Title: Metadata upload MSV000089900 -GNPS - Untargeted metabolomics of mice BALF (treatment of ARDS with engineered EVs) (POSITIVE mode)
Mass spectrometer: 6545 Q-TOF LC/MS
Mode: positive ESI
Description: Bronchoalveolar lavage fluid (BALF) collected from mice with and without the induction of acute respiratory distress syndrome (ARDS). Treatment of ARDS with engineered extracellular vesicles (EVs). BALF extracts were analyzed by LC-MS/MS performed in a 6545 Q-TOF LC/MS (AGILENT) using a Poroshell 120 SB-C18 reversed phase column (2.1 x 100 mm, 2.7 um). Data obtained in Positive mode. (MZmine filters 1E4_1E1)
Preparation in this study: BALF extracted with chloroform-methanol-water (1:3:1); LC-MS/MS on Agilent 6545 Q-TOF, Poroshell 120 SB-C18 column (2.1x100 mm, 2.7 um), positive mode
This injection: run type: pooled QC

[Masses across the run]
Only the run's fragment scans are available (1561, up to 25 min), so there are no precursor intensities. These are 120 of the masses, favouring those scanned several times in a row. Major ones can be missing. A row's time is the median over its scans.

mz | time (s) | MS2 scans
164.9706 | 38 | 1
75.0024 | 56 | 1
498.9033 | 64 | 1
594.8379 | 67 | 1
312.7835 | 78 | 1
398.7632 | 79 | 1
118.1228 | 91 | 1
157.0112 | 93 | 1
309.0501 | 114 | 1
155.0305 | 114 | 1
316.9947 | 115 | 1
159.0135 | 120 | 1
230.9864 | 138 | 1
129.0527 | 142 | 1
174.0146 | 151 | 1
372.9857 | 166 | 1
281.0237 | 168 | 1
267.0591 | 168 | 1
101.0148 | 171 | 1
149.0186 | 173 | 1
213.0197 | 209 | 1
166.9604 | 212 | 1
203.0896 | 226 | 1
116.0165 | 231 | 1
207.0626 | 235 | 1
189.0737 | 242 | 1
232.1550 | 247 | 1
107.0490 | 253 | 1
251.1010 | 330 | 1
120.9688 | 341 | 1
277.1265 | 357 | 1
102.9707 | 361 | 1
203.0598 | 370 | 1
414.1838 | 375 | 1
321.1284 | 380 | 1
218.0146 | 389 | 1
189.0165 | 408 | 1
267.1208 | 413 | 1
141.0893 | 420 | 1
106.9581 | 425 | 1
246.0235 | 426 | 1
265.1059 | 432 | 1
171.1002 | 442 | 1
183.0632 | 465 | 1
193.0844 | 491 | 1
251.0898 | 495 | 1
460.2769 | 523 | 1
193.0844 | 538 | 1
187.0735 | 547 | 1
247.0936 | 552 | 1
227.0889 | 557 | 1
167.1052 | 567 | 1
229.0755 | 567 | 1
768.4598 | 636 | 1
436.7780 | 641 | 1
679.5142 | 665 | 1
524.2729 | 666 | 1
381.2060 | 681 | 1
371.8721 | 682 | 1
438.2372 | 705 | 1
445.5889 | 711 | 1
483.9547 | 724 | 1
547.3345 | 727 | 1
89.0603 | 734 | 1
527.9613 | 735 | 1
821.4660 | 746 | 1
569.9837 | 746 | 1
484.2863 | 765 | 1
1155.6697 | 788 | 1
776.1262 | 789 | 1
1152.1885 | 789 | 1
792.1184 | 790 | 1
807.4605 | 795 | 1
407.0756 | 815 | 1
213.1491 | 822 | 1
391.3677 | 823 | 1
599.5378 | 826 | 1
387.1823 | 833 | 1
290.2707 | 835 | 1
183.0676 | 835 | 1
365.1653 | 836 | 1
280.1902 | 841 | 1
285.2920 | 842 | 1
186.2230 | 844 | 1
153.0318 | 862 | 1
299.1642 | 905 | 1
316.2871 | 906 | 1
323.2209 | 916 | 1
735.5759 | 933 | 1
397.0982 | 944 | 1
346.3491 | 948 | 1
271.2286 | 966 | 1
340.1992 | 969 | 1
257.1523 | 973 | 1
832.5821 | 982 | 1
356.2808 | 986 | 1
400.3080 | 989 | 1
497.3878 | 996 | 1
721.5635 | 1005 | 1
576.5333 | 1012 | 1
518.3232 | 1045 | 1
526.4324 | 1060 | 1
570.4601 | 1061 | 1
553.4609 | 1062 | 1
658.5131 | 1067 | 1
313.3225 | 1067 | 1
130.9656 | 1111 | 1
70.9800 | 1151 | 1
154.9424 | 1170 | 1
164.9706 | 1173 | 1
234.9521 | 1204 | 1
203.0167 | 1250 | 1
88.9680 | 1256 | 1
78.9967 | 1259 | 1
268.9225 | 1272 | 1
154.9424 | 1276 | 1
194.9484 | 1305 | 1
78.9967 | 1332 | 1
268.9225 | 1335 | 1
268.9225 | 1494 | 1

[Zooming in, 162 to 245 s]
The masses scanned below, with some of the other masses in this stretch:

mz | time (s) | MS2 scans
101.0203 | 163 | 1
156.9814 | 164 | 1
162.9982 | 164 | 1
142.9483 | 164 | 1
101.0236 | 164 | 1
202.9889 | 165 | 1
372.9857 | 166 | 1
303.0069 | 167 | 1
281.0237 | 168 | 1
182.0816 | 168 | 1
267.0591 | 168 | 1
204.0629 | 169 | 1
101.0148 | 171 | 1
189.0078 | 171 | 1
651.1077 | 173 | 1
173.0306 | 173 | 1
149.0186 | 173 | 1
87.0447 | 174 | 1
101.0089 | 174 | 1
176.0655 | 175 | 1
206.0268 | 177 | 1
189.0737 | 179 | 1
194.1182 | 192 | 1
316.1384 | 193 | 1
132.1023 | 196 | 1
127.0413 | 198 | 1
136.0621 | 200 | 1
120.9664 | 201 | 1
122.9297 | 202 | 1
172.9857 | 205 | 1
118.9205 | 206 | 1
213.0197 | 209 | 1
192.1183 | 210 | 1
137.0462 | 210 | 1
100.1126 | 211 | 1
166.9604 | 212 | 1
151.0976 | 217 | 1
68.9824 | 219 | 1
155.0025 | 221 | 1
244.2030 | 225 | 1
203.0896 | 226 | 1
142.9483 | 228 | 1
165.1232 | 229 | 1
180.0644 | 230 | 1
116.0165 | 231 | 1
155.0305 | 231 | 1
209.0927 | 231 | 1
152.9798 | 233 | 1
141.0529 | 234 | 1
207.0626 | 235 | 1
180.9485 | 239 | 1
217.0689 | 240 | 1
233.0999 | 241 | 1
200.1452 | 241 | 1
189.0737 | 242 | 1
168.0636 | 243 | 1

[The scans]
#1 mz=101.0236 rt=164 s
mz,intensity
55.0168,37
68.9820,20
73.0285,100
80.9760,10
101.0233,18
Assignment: Ion formula C4H5O3+; adduct and structure open. Estimated probability 1.00.
Peak assignments:
  55.0168 = C3H3O+ (CH2O2 lost)
  73.0285 = C3H5O2+ (CO lost)
  101.0233 = C4H5O3+ (precursor)

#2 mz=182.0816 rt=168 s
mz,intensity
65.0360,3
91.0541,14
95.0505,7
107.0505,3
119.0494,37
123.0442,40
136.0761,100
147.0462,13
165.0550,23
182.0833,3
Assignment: Ion formula C9H12NO3+; adduct and structure open. Estimated probability 1.00. Likely class: Carboxylic acids and derivatives.
Peak assignments:
  91.0541 = C7H7+ (C2H5NO3 lost)
  95.0505 = C6H7O+ (C3H5NO2 lost)
  119.0494 = C8H7O+ (CH5NO2 lost)
  123.0442 = C7H7O2+ (C2H5NO lost)
  136.0761 = C8H10NO+ (CH2O2 lost)
  165.0550 = C9H9O3+ (NH3 lost)
  182.0833 = C9H12NO3+ (precursor)

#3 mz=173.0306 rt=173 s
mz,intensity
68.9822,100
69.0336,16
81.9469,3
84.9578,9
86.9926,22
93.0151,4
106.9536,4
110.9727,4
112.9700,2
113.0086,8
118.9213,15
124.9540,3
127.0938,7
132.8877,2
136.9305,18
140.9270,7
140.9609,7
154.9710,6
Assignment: Likely inorganic or metal-containing ion. Estimated probability 0.80.

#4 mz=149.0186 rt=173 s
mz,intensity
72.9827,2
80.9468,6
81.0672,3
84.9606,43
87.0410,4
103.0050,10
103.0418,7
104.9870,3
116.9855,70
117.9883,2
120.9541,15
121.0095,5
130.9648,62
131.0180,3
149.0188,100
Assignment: Likely inorganic or metal-containing ion. Estimated probability 0.80.

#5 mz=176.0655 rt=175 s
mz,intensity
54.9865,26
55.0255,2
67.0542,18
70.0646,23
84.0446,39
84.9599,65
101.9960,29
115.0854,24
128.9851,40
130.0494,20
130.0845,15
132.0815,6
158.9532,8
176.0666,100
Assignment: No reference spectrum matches. No formula scored well.

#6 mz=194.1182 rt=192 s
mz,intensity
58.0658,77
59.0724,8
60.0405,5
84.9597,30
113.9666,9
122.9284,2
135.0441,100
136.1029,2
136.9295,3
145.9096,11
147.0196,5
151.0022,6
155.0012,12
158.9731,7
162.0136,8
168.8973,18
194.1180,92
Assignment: Ion formula C11H16NO2+; adduct and structure open. Estimated probability 1.00.
Peak assignments:
  58.0658 = C3H8N+
  135.0441 = C8H7O2+ (C3H9N lost)
  194.1180 = C11H16NO2+ (precursor)
Ranked candidates for C11H16NO2 [M]+:
  (4-carboxyphenyl)methyl-trimethylazanium, C[N+](C)(C)Cc1ccc(C(=O)O)cc1, p=36%
  (3-carboxyphenyl)methyl-trimethylazanium, C[N+](C)(C)Cc1cccc(C(=O)O)c1, p=5%
  none of these, p=59%

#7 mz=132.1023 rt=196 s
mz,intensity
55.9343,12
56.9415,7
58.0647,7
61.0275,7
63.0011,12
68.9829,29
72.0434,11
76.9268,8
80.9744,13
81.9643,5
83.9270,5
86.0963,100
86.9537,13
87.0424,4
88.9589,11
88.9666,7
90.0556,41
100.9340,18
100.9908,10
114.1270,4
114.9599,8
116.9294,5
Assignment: Ion C6H14NO2+, likely [M+H]+ of C6H13NO2; structure open. Estimated probability 0.92. Likely class: Carboxylic acids and derivatives.
Peak assignments:
  58.0647 = C3H8N+ (C3H6O2 lost)
  61.0275 = C2H5O2+ (C4H9N lost)
  72.0434 = C3H6NO+ (C3H8O lost)
  86.0963 = C5H12N+ (CH2O2 lost)
  90.0556 = C3H8NO2+ (C3H6 lost)

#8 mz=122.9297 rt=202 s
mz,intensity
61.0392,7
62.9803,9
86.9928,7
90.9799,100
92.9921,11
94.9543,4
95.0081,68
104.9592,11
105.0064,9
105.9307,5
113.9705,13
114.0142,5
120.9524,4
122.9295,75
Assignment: Likely inorganic or metal-containing ion. Estimated probability 0.80.

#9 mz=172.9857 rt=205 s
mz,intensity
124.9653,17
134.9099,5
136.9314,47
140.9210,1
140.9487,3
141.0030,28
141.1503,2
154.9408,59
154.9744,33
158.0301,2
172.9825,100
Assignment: Likely inorganic or metal-containing ion. Estimated probability 0.80.

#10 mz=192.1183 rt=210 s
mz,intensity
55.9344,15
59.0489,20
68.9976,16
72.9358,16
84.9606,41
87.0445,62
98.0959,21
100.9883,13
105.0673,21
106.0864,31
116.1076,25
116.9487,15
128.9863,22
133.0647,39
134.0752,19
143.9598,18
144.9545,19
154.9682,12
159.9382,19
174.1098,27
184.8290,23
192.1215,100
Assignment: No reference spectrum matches. No formula scored well.

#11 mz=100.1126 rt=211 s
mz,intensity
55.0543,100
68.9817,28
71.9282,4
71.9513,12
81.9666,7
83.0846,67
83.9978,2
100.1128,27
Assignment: Ion formula C6H14N+; adduct and structure open. Estimated probability 0.98. Likely class: Organonitrogen compounds. This scan alone may not settle the call.
Peak assignments:
  55.0543 = C4H7+ (C2H7N lost)
  83.0846 = C6H11+ (NH3 lost)
  100.1128 = C6H14N+ (precursor)

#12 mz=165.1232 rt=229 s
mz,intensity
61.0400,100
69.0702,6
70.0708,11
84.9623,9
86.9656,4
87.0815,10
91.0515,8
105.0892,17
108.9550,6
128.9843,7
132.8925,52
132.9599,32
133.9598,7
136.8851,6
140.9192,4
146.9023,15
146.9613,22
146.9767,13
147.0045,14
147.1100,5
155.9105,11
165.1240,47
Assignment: Ion formula probably C6H17N2O3+. This scan alone may not settle the call.

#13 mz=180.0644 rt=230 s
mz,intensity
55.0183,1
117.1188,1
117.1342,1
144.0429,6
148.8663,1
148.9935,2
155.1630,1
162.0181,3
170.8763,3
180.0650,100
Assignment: Ion formula probably C7H11NNaO3+. This ion alone may not settle the call.

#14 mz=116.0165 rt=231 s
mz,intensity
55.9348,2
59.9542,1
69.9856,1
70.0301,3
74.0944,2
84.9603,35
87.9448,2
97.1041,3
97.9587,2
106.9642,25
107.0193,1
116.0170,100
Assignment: Ion formula probably C4H6NOS+.

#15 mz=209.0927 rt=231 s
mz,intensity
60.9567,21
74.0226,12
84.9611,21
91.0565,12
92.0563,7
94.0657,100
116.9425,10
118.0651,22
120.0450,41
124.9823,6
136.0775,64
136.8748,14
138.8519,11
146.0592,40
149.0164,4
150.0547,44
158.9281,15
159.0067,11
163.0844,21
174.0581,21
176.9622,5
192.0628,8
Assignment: Ion C10H13N2O3+, likely [M+H]+ of C10H12N2O3; structure open. This scan alone may not settle the call. Estimated probability 0.83.
Peak assignments:
  94.0657 = C6H8N+
  118.0651 = C8H8N+ (C2H5NO3 lost)
  120.0450 = C7H6NO+ (C3H7NO2 lost)
  146.0592 = C9H8NO+ (CH5NO2 lost)
  150.0547 = C8H8NO2+ (C2H5NO lost)
Ranked candidates for C10H12N2O3 [M+H]+:
  Kynurenine, Nc1ccccc1C(=O)CC(N)C(=O)O, p=23%
  none of these, p=77%

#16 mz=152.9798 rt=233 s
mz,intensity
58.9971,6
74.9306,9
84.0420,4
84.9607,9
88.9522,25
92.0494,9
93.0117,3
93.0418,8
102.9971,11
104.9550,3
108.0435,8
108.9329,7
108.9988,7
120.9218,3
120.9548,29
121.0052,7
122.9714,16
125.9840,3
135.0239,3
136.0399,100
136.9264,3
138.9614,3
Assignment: Likely inorganic or metal-containing ion. This scan alone may not settle the call. Estimated probability 0.78.

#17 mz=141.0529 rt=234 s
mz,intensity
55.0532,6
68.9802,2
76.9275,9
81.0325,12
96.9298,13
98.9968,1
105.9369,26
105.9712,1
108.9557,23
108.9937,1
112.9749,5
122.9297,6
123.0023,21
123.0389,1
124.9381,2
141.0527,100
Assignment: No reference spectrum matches. No formula scored well. Precursor loses C2H4O2 to 81.0325, C3H2O3 to 55.0532.

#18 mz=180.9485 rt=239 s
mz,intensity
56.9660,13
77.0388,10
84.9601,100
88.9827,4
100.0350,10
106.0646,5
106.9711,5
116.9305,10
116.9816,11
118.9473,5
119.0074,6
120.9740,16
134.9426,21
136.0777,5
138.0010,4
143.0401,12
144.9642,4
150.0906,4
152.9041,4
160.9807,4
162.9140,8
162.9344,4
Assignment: Likely inorganic or metal-containing ion. This scan alone may not settle the call. Estimated probability 0.78.

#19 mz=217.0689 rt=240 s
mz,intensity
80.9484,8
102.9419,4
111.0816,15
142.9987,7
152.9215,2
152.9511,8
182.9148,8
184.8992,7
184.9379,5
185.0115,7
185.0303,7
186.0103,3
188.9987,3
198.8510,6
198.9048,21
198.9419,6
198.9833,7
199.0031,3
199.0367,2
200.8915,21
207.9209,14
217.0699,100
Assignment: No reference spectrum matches. No formula scored well.

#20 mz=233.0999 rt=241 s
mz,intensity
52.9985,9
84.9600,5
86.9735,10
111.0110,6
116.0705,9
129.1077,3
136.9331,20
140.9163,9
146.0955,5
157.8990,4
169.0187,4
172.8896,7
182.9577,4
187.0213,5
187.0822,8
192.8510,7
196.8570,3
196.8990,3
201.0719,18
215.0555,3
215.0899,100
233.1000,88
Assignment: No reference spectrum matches. No formula scored well. Precursor loses H2O to 215.0899.

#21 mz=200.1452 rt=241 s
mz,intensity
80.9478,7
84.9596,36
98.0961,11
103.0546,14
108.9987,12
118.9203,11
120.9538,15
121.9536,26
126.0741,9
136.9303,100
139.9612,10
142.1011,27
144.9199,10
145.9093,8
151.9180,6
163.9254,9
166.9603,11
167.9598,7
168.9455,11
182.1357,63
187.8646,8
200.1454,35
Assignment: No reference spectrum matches. No formula scored well.

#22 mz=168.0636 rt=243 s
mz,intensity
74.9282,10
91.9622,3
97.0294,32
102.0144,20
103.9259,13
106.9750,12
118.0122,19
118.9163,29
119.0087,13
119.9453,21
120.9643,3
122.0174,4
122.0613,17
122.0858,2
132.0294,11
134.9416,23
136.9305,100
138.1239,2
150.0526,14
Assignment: Ion formula C6H11NNaO3+; adduct and structure open. This ion alone may not settle the call. Some main peaks are unassigned, so the spectrum may be mixed.

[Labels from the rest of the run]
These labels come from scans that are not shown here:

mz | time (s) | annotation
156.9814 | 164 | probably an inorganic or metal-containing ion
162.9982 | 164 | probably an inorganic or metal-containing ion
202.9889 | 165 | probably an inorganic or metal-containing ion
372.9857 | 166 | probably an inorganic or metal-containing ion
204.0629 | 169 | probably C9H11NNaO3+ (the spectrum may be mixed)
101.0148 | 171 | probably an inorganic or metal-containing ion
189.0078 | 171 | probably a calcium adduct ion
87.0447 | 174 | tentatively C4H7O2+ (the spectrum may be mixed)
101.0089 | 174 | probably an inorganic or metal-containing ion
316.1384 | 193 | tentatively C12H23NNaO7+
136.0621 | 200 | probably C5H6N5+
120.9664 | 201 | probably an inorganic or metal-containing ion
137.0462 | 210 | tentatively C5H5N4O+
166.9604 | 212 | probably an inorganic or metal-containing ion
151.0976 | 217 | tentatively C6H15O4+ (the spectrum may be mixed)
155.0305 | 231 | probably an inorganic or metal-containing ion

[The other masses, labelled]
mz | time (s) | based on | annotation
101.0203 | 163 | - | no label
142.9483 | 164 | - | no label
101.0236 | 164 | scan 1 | C4H5O3+
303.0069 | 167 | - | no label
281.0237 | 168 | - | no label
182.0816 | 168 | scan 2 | C9H12NO3+
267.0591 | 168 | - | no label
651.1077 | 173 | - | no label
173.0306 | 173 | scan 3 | probably an inorganic or metal-containing ion
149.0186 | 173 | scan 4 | probably an inorganic or metal-containing ion
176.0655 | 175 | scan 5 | no label
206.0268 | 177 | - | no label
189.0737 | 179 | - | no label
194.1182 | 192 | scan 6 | C11H16NO2+
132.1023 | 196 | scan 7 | probably C6H13NO2 [M+H]+
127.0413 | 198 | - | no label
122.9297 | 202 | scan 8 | probably an inorganic or metal-containing ion
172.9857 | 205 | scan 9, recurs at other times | probably an inorganic or metal-containing ion (perhaps background, or a peak's tail)
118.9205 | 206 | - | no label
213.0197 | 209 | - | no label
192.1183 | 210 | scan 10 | no label
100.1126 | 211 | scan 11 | probably C6H14N+
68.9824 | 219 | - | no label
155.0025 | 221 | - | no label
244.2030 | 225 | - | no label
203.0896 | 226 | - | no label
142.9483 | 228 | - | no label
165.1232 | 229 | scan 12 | tentatively C6H17N2O3+
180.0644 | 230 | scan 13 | tentatively C7H11NNaO3+
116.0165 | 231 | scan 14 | tentatively C4H6NOS+
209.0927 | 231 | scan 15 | probably C10H12N2O3 [M+H]+
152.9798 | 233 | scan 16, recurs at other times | probably an inorganic or metal-containing ion (perhaps background, or a peak's tail)
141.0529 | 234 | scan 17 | no label
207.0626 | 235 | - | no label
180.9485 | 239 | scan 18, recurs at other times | probably an inorganic or metal-containing ion (perhaps background, or a peak's tail)
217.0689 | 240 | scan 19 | no label
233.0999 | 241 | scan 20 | no label
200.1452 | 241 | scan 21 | no label
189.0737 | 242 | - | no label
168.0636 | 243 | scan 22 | probably C6H11NNaO3+ (the spectrum may be mixed)